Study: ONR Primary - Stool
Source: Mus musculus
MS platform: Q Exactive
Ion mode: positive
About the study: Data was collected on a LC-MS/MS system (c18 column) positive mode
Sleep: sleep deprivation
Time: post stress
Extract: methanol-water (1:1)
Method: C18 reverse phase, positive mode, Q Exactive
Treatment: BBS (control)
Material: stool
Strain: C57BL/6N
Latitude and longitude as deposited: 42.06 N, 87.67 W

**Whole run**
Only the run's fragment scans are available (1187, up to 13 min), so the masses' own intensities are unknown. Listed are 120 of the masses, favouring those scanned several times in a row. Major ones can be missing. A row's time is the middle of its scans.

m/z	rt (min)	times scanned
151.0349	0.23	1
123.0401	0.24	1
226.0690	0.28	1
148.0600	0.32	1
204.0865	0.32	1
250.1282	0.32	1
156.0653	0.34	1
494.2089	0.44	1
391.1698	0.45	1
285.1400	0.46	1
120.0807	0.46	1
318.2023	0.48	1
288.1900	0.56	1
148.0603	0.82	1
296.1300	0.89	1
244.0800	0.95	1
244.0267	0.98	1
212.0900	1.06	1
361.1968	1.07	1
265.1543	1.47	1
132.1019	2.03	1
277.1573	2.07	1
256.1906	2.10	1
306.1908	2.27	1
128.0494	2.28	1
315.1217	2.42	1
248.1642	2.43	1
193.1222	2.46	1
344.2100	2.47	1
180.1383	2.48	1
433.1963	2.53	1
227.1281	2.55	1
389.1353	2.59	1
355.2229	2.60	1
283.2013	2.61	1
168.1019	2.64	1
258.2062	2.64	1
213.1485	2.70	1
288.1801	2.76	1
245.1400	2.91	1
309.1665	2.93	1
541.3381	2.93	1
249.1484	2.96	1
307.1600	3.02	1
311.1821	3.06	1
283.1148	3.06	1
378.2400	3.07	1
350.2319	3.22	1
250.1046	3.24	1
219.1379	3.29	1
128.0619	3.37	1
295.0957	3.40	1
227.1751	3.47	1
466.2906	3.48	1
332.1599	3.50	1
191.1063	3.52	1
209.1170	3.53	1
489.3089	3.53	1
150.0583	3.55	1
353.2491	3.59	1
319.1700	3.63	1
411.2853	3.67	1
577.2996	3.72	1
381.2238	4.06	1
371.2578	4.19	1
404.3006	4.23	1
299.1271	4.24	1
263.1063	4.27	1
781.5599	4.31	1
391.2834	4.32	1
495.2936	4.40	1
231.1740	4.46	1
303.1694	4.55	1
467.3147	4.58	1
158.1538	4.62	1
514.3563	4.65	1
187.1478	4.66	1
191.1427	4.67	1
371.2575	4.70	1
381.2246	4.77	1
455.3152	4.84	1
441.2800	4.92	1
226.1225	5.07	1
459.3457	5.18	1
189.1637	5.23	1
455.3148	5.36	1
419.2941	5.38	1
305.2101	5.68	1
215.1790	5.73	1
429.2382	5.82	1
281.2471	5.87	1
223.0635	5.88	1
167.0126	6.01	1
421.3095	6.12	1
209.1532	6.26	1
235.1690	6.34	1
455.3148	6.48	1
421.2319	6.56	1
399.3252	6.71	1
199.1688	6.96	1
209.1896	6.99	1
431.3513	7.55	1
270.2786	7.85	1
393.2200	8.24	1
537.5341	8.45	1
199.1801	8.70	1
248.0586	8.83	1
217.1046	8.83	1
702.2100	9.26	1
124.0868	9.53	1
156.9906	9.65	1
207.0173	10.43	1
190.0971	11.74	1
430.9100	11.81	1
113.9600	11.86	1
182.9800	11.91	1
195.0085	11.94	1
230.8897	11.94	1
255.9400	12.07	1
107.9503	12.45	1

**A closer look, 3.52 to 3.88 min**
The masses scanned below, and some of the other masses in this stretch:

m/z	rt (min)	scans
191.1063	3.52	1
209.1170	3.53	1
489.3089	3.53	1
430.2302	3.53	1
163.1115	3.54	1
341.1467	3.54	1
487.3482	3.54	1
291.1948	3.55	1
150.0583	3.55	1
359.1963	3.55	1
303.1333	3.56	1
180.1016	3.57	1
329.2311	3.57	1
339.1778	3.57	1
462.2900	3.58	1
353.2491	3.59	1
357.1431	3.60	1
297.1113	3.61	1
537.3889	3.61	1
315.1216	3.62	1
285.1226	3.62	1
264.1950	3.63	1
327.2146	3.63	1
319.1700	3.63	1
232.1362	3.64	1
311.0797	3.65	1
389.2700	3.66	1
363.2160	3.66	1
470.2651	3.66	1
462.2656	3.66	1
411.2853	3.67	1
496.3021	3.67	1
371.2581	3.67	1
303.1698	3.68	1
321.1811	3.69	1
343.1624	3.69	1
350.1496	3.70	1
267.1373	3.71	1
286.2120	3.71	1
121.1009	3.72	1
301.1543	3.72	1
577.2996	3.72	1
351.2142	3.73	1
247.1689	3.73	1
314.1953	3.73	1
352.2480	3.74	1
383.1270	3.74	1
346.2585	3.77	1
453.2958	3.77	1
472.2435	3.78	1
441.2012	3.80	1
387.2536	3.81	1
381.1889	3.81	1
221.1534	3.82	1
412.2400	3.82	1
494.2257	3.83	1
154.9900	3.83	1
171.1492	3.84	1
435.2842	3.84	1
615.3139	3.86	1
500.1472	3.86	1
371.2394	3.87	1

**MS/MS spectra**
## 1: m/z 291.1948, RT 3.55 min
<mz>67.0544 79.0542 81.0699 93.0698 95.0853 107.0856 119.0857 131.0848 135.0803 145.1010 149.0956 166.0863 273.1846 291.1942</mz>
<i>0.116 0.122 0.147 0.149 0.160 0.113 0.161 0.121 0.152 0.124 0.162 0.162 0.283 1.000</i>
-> Fragments: 273.1846 C18H25O2+, 149.0956 C10H13O+, 119.0857 C9H11+, 95.0853 C7H11+. The ion is C18H27O3+. Confidence 1.00.

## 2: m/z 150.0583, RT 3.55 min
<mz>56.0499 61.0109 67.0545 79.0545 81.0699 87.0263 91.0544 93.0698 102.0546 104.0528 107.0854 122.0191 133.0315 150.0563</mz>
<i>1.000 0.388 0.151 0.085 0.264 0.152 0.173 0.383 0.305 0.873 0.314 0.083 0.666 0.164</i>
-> The precursor loses H3N (ammonia) to 133.0315, CH2O2 (formic acid (or H2O + CO)) to 104.0528, CH4S (methanethiol) to 102.0546. [M+H]+ of C5H11NO2S. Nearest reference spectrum Methionine, CSCCC(N)C(=O)O; the fit is partial, so an isomer is as likely. Compound class: Organic acids and derivatives > Carboxylic acids and derivatives.

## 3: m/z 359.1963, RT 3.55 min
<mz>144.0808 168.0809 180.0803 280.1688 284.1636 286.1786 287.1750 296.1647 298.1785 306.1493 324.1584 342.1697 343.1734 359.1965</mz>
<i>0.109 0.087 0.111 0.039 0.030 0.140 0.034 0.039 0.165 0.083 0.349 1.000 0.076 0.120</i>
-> Peaks explained: 342.1697 C20H24NO4+, 324.1584 C20H22NO3+. Ion C20H27N2O4+, likely [M+H]+ of C20H26N2O4; structure open. Confidence 0.88.
Structure candidates for C20H26N2O4 [M+H]+, most likely first:
O=C(O)CCCCCCCC1NC(C(=O)O)Cc2c1[nH]c1ccccc21 (in silico), p=0.17
something else, p=0.83

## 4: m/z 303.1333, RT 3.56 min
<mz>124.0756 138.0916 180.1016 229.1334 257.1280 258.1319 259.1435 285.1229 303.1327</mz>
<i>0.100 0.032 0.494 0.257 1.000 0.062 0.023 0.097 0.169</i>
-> Peaks explained: 257.1280 C15H17N2O2+, 180.1016 C10H14NO2+. Ion C16H19N2O4+, likely [M+H]+ of C16H18N2O4; structure open. Confidence 0.93.
Structure candidates for C16H18N2O4 [M+H]+, most likely first:
C=CC1=C(C)C(=CC2=C(C)C(CCC(=O)O)C(=O)N2)NC1=O, p=0.17
something else, p=0.83

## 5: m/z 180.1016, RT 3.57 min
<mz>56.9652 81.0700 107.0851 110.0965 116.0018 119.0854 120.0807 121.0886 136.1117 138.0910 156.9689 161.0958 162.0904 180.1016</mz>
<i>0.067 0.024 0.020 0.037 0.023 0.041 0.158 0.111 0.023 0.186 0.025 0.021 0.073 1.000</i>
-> Fragment formulas: 162.0904 C10H12NO+, 138.0910 C8H12NO+, 120.0807 C8H10N+, 119.0854 C9H11+. The ion is C10H14NO2+. Confidence 0.99.

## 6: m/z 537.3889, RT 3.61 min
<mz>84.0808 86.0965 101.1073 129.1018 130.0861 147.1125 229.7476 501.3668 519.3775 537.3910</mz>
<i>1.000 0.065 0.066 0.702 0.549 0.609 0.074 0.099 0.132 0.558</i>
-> Assigned ions: 129.1018 C6H13N2O+, 84.0808 C5H10N+. Ion C30H53N2O6+, likely [M+H]+ of C30H52N2O6; structure open. Confidence 0.95. Class: Steroids and steroid derivatives.
Structure candidates for C30H52N2O6 [M+H]+, most likely first:
Lys-bMCA, CC(CCC(=O)NC(CCCCN)C(=O)O)C1CCC2C3C(O)C(O)C4CC(O)CCC4(C)C3CCC12C (in silico), p=0.07
Lys-CA, CC(CCC(=O)NC(CCCCN)C(=O)O)C1CCC2C3C(O)CC4CC(O)CCC4(C)C3CC(O)C12C, p=0.05
something else, p=0.88

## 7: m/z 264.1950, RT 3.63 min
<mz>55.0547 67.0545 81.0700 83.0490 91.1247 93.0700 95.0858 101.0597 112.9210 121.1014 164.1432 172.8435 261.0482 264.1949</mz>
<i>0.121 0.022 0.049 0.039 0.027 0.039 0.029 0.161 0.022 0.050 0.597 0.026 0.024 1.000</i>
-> Assigned product ions: 164.1432 C11H18N+, 121.1014 C9H13+, 101.0597 C5H9O2+, 55.0547 C4H7+. The ion is C16H26NO2+. Confidence 0.99.

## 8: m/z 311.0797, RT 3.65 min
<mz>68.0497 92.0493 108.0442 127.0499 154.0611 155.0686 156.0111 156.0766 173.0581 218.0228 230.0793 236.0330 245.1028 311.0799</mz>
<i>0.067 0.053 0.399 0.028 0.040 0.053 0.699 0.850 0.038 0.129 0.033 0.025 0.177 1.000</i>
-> Fragments: 245.1028 C12H13N4O2+, 218.0228 C6H8N3O4S+, 156.0766 C6H10N3O2+, 156.0111 C6H6NO2S+, 108.0442 C6H6NO+, 92.0493 C6H6N+. Neutral formula C12H14N4O4S ([M+H]+); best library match Sulfadimethoxine, SMILES COc1cc(NS(=O)(=O)c2ccc(N)cc2)nc(OC)n1. Ambiguous: Sulfadoxine (COc1ncnc(NS(=O)(=O)c2ccc(N)cc2)c1OC) fits too. Belongs to Benzenoids / Benzene and substituted derivatives.

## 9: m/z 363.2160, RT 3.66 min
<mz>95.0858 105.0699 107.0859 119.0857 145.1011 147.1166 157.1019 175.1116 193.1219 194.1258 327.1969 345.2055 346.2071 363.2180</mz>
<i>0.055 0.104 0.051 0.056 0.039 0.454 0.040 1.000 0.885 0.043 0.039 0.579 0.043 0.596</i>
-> Assigned product ions: 345.2055 C21H29O4+, 193.1219 C12H17O2+, 175.1116 C12H15O+, 147.1166 C11H15+, 119.0857 C9H11+, 105.0699 C8H9+. The ion is C21H31O5+. Confidence 1.00.
Structure candidates for C21H30O5 [M+H]+, most likely first:
Poststerone, CC(=O)C1CCC2(O)C3=CC(=O)C4CC(O)C(O)CC4(C)C3CCC12C, p=0.12
Chaetopenoid D, CCC(C=CC=CC(=O)OC1C=CC2=CC(O)C(O)CC2(C)C1C)CO, p=0.11
something else, p=0.77

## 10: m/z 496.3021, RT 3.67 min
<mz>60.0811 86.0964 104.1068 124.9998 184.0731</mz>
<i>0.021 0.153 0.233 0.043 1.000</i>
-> Fragments: 184.0731 C5H15NO4P+, 124.9998 C2H6O4P+, 104.1068 C5H14NO+, 86.0964 C5H12N+. [M+H]+ of PC 15:0, C23H46NO8P. Confidence 0.95.

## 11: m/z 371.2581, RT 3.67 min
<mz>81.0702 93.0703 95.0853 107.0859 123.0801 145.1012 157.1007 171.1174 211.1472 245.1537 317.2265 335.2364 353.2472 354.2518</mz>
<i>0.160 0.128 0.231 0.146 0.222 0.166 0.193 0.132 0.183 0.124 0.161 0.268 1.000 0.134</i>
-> Assigned product ions: 353.2472 C24H33O2+, 335.2364 C24H31O+, 123.0801 C8H11O+, 95.0853 C7H11+. The ion is C24H35O3+. Confidence 1.00. Class: Steroids and steroid derivatives.

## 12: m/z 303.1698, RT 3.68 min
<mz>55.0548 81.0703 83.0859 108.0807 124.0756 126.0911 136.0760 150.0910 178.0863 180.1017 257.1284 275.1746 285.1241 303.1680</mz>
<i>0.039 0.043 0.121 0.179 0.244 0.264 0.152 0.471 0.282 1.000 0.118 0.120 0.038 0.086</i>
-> Assigned product ions: 180.1017 C10H14NO2+, 178.0863 C10H12NO2+, 150.0910 C9H12NO+, 126.0911 C7H12NO+, 124.0756 C7H10NO+, 108.0807 C7H10N+. The ion is C17H23N2O3+. Confidence 0.98.

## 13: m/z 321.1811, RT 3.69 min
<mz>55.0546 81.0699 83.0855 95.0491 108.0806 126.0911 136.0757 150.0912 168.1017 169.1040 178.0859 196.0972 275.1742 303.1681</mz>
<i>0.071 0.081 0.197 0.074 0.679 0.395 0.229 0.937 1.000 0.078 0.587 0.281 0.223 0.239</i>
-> Assigned ions: 196.0972 C10H14NO3+, 178.0859 C10H12NO2+, 168.1017 C9H14NO2+, 150.0912 C9H12NO+, 126.0911 C7H12NO+, 108.0806 C7H10N+. Ion C17H25N2O4+, likely [M+H]+ of C17H24N2O4; structure open. Confidence 0.90.

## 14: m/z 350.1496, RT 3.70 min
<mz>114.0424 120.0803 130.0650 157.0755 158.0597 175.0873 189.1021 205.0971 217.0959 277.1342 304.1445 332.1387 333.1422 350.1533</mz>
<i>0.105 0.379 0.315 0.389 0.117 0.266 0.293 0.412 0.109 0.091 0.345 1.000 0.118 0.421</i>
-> Assigned ions: 332.1387 C20H18N3O2+, 304.1445 C19H18N3O+, 205.0971 C11H13N2O2+, 157.0755 C10H9N2+, 130.0650 C9H8N+, 120.0803 C8H10N+. Ion C20H20N3O3+, likely [M+H]+ of C20H19N3O3; structure open. Confidence 0.96.
Structure candidates for C20H19N3O3 [M+H]+, most likely first:
O=C1NC(Cc2ccccc2)C(=O)N2C1CC1(O)c3ccccc3NC21, p=0.50
O=C1NC(Cc2cn(O)c3ccccc23)C(=O)NC1Cc1ccccc1, p=0.06
something else, p=0.44

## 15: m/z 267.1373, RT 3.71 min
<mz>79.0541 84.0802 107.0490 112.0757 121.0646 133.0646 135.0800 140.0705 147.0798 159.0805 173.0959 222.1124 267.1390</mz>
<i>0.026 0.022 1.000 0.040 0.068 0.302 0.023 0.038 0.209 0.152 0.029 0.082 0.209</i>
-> Fragment formulas: 147.0798 C10H11O+, 133.0646 C9H9O+, 107.0490 C7H7O+. The ion is C18H19O2+. Confidence 1.00.

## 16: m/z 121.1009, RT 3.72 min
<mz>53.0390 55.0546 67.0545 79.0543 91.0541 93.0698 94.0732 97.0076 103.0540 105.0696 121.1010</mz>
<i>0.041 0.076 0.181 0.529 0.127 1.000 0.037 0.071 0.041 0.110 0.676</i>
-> Fragments: 93.0698 C7H9+, 79.0543 C6H7+. The ion is C9H13+. Confidence 1.00.

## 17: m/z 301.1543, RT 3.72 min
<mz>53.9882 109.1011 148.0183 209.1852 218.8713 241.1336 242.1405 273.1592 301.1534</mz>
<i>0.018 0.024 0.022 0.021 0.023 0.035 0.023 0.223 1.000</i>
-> Assigned ions: 273.1592 C16H21N2O2+, 241.1336 C15H17N2O+, 109.1011 C8H13+. The ion is C17H21N2O3+. Confidence 0.99.

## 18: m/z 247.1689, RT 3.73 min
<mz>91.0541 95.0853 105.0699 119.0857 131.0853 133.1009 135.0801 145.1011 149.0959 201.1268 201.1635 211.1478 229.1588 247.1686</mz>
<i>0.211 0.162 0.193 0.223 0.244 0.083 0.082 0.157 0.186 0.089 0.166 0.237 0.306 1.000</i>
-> Fragment formulas: 229.1588 C16H21O+, 131.0853 C10H11+. The ion is C16H23O2+. Confidence 1.00.

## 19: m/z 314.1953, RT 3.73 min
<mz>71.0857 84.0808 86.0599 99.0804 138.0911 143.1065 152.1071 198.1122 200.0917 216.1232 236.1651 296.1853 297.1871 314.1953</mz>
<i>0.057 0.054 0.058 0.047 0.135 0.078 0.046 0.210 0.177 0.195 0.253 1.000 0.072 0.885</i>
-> Assigned ions: 296.1853 C16H26NO4+, 236.1651 C14H22NO2+. Ion C16H28NO5+, likely [M+H]+ of C16H27NO5; structure open. Confidence 0.79.

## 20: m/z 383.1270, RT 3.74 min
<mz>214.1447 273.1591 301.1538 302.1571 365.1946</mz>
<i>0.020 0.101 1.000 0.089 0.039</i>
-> Ranked ion formulas (unconfirmed): C17H23N2O6S+ 0.16.

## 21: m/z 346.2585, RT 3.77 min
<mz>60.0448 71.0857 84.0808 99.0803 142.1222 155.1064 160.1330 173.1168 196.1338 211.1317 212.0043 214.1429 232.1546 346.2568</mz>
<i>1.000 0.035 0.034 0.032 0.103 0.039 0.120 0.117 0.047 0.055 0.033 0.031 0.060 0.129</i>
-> Ion C18H36NO5+, likely [M+H]+ of C18H35NO5; structure open. This scan alone may not settle the call. Confidence 0.72.

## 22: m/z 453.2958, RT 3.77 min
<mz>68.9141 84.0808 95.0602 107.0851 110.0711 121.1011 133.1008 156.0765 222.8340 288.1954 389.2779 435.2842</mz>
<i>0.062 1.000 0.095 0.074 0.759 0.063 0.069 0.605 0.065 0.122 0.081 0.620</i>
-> Ion formula probably C24H41N2O6+. Another ion of the same compound would help confirm this. Confidence 0.70.

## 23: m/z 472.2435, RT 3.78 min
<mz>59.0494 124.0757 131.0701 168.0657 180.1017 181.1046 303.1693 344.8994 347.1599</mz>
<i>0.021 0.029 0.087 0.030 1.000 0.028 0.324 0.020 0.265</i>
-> Ion formula probably C25H34N3O6+. Another ion of the same compound would help confirm this. Confidence 0.88.

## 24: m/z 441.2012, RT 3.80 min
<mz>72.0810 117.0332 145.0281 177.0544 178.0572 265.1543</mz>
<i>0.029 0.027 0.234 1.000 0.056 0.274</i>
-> Fragment formulas: 265.1543 C14H21N2O3+, 177.0544 C10H9O3+, 145.0281 C9H5O2+, 117.0332 C8H5O+. [M+H]+ of Diferuloyl putrescine (C24H28N2O6); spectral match. COc1cc(C=CC(=O)NCCCCNC(=O)C=Cc2ccc(O)c(OC)c2)ccc1O. (Benzenoids / Phenols)

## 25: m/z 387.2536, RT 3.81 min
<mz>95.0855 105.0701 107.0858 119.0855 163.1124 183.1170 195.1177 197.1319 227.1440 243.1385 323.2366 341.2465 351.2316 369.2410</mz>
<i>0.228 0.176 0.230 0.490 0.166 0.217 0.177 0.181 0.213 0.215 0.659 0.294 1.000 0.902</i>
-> Peaks explained: 369.2410 C24H33O3+, 351.2316 C24H31O2+, 323.2366 C23H31O+. The ion is C24H35O4+. Confidence 0.92. Class: Steroids and steroid derivatives.
Structure candidates, most likely first:
3,12-Dioxo-5beta-chol-14-en-24-oic Acid, CC(CCC(=O)O)C1CC=C2C3CCC4CC(=O)CCC4(C)C3CC(=O)C21C as [M+H]+, p=0.19
7,12-Dioxochol-5-en-24-oic Acid, CC(CCC(=O)O)C1CCC2C3C(=O)C=C4CCCCC4(C)C3CC(=O)C12C as [M+H]+, p=0.06
3a-7,12-diketo-cholanic-acid, CC(CCC(=O)O)C1CCC2C3C(=O)CC4CC(O)CCC4(C)C3CC(=O)C12C as [M+H-H2O]+, p=0.05
something else, p=0.70

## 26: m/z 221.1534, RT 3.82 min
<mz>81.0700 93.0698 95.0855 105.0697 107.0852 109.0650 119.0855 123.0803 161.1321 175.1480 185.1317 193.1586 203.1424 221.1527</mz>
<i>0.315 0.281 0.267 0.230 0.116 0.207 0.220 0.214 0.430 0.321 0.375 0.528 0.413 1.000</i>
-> Assigned product ions: 193.1586 C13H21O+, 161.1321 C12H17+. The ion is C14H21O2+. Confidence 1.00.

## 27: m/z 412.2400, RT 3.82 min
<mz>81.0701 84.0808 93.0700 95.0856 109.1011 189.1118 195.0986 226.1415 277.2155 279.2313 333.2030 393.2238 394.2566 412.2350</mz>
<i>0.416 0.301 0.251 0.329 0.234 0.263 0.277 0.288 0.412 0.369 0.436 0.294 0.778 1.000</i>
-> By mass alone: 109.1011 C8H13+, 95.0856 C7H11+, 93.0700 C7H9+, 84.0808 C5H10N+, 81.0701 C6H9+.

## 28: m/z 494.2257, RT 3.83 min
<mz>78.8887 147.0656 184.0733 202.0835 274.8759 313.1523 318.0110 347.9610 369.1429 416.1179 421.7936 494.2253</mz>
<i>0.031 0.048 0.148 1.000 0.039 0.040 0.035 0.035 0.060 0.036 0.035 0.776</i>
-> Ranked ion formulas (unconfirmed): C25H33N3NaO6+ 0.17.

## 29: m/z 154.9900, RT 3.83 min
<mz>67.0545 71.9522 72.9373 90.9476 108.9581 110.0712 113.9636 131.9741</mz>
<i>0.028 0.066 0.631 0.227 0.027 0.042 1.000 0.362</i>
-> Likely inorganic or metal-containing ion. Confidence 0.80.

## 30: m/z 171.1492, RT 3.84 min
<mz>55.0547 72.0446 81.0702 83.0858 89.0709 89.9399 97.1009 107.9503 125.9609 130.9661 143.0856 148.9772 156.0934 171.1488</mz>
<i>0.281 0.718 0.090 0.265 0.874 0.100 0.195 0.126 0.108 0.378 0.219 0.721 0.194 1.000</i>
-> Fragments: 89.0709 C3H9N2O+, 83.0858 C6H11+, 72.0446 C3H6NO+, 55.0547 C4H7+. [M+H]+ of C9H18N2O; best candidate, uncertain: 3-Cyclohexyl-1,1-dimethylurea, CN(C)C(=O)NC1CCCCC1. Confidence 0.57.
Structure candidates for C9H18N2O [M+H]+, most likely first:
3-Cyclohexyl-1,1-dimethylurea, CN(C)C(=O)NC1CCCCC1, p=0.57
something else, p=0.43

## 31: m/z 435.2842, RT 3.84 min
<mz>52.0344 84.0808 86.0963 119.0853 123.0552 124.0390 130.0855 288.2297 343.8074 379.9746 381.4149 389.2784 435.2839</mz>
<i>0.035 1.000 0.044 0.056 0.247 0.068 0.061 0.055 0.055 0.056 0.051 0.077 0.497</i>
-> Fragment formulas: 123.0552 C6H7N2O+, 84.0808 C5H10N+. The ion is C24H39N2O5+. Confidence 0.97.

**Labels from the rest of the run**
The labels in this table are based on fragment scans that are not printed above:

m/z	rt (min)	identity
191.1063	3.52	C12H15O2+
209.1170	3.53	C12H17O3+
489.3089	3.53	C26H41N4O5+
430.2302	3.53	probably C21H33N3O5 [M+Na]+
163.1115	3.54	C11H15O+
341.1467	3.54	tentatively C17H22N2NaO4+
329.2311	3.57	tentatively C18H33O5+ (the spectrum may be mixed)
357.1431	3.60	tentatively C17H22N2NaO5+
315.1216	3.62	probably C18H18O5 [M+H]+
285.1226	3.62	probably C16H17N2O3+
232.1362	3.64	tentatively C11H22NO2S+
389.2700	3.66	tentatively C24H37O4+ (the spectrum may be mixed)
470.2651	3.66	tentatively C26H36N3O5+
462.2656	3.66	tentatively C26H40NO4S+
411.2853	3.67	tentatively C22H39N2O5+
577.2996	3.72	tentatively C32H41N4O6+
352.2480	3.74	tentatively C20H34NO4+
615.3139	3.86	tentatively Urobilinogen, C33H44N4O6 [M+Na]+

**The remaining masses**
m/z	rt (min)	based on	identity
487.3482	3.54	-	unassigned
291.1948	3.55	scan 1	C18H27O3+
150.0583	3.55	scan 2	tentatively Methionine or an isomer, C5H11NO2S [M+H]+
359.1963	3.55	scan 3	probably C20H26N2O4 [M+H]+
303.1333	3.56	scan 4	probably C16H18N2O4 [M+H]+
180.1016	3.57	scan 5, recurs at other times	C10H14NO2+ (perhaps background, or a peak's tail)
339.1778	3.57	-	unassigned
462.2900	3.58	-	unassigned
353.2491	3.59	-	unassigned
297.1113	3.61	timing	probably [M+H-H2O]+ of the molecule that gives 315.1216 (C18H18O5)
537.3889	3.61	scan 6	probably C30H52N2O6 [M+H]+
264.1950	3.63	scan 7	C16H26NO2+
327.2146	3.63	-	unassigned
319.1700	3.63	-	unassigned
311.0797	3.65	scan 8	putatively Sulfadimethoxine or an isomer, C12H14N4O4S [M+H]+, often an added standard
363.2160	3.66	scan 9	C21H31O5+
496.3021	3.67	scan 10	PC 15:0, C23H46NO8P [M+H]+
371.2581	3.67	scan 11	C24H35O3+
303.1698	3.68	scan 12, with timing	probably [M+H-H2O]+ of the molecule that gives 321.1811 (C17H24N2O4)
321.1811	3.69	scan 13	probably C17H24N2O4 [M+H]+
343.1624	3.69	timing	probably [M+Na]+ of the molecule that gives 321.1811 (C17H24N2O4)
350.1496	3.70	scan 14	probably C20H19N3O3 [M+H]+
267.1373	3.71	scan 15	C18H19O2+
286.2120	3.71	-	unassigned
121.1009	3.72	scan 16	C9H13+
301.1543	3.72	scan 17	C17H21N2O3+
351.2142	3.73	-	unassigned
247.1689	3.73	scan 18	C16H23O2+
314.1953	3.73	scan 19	probably C16H27NO5 [M+H]+
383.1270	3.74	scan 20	unassigned
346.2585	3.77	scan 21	probably C18H35NO5 [M+H]+
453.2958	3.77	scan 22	tentatively C24H41N2O6+
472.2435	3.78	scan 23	tentatively C25H34N3O6+
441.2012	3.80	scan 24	putatively Diferuloyl putrescine, C24H28N2O6 [M+H]+
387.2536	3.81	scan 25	C24H35O4+
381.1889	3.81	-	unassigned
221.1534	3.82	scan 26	C14H21O2+
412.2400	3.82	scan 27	unassigned
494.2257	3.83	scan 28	unassigned
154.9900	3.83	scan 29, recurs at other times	probably an inorganic or metal-containing ion (perhaps background, or a peak's tail)
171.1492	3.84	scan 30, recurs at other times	tentatively 3-Cyclohexyl-1,1-dimethylurea, C9H18N2O [M+H]+ (perhaps background, or a peak's tail)
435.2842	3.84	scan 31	C24H39N2O5+
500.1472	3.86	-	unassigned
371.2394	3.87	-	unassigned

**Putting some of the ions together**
- At 3.62 min, 2 masses probably come from one molecule, C18H18O5: 315.1216 [M+H]+ and 297.1113 [M+H-H2O]+.
- At 3.69 min, 3 masses probably come from one molecule, C17H24N2O4: 321.1811 [M+H]+, 343.1624 [M+Na]+ and 303.1698 [M+H-H2O]+.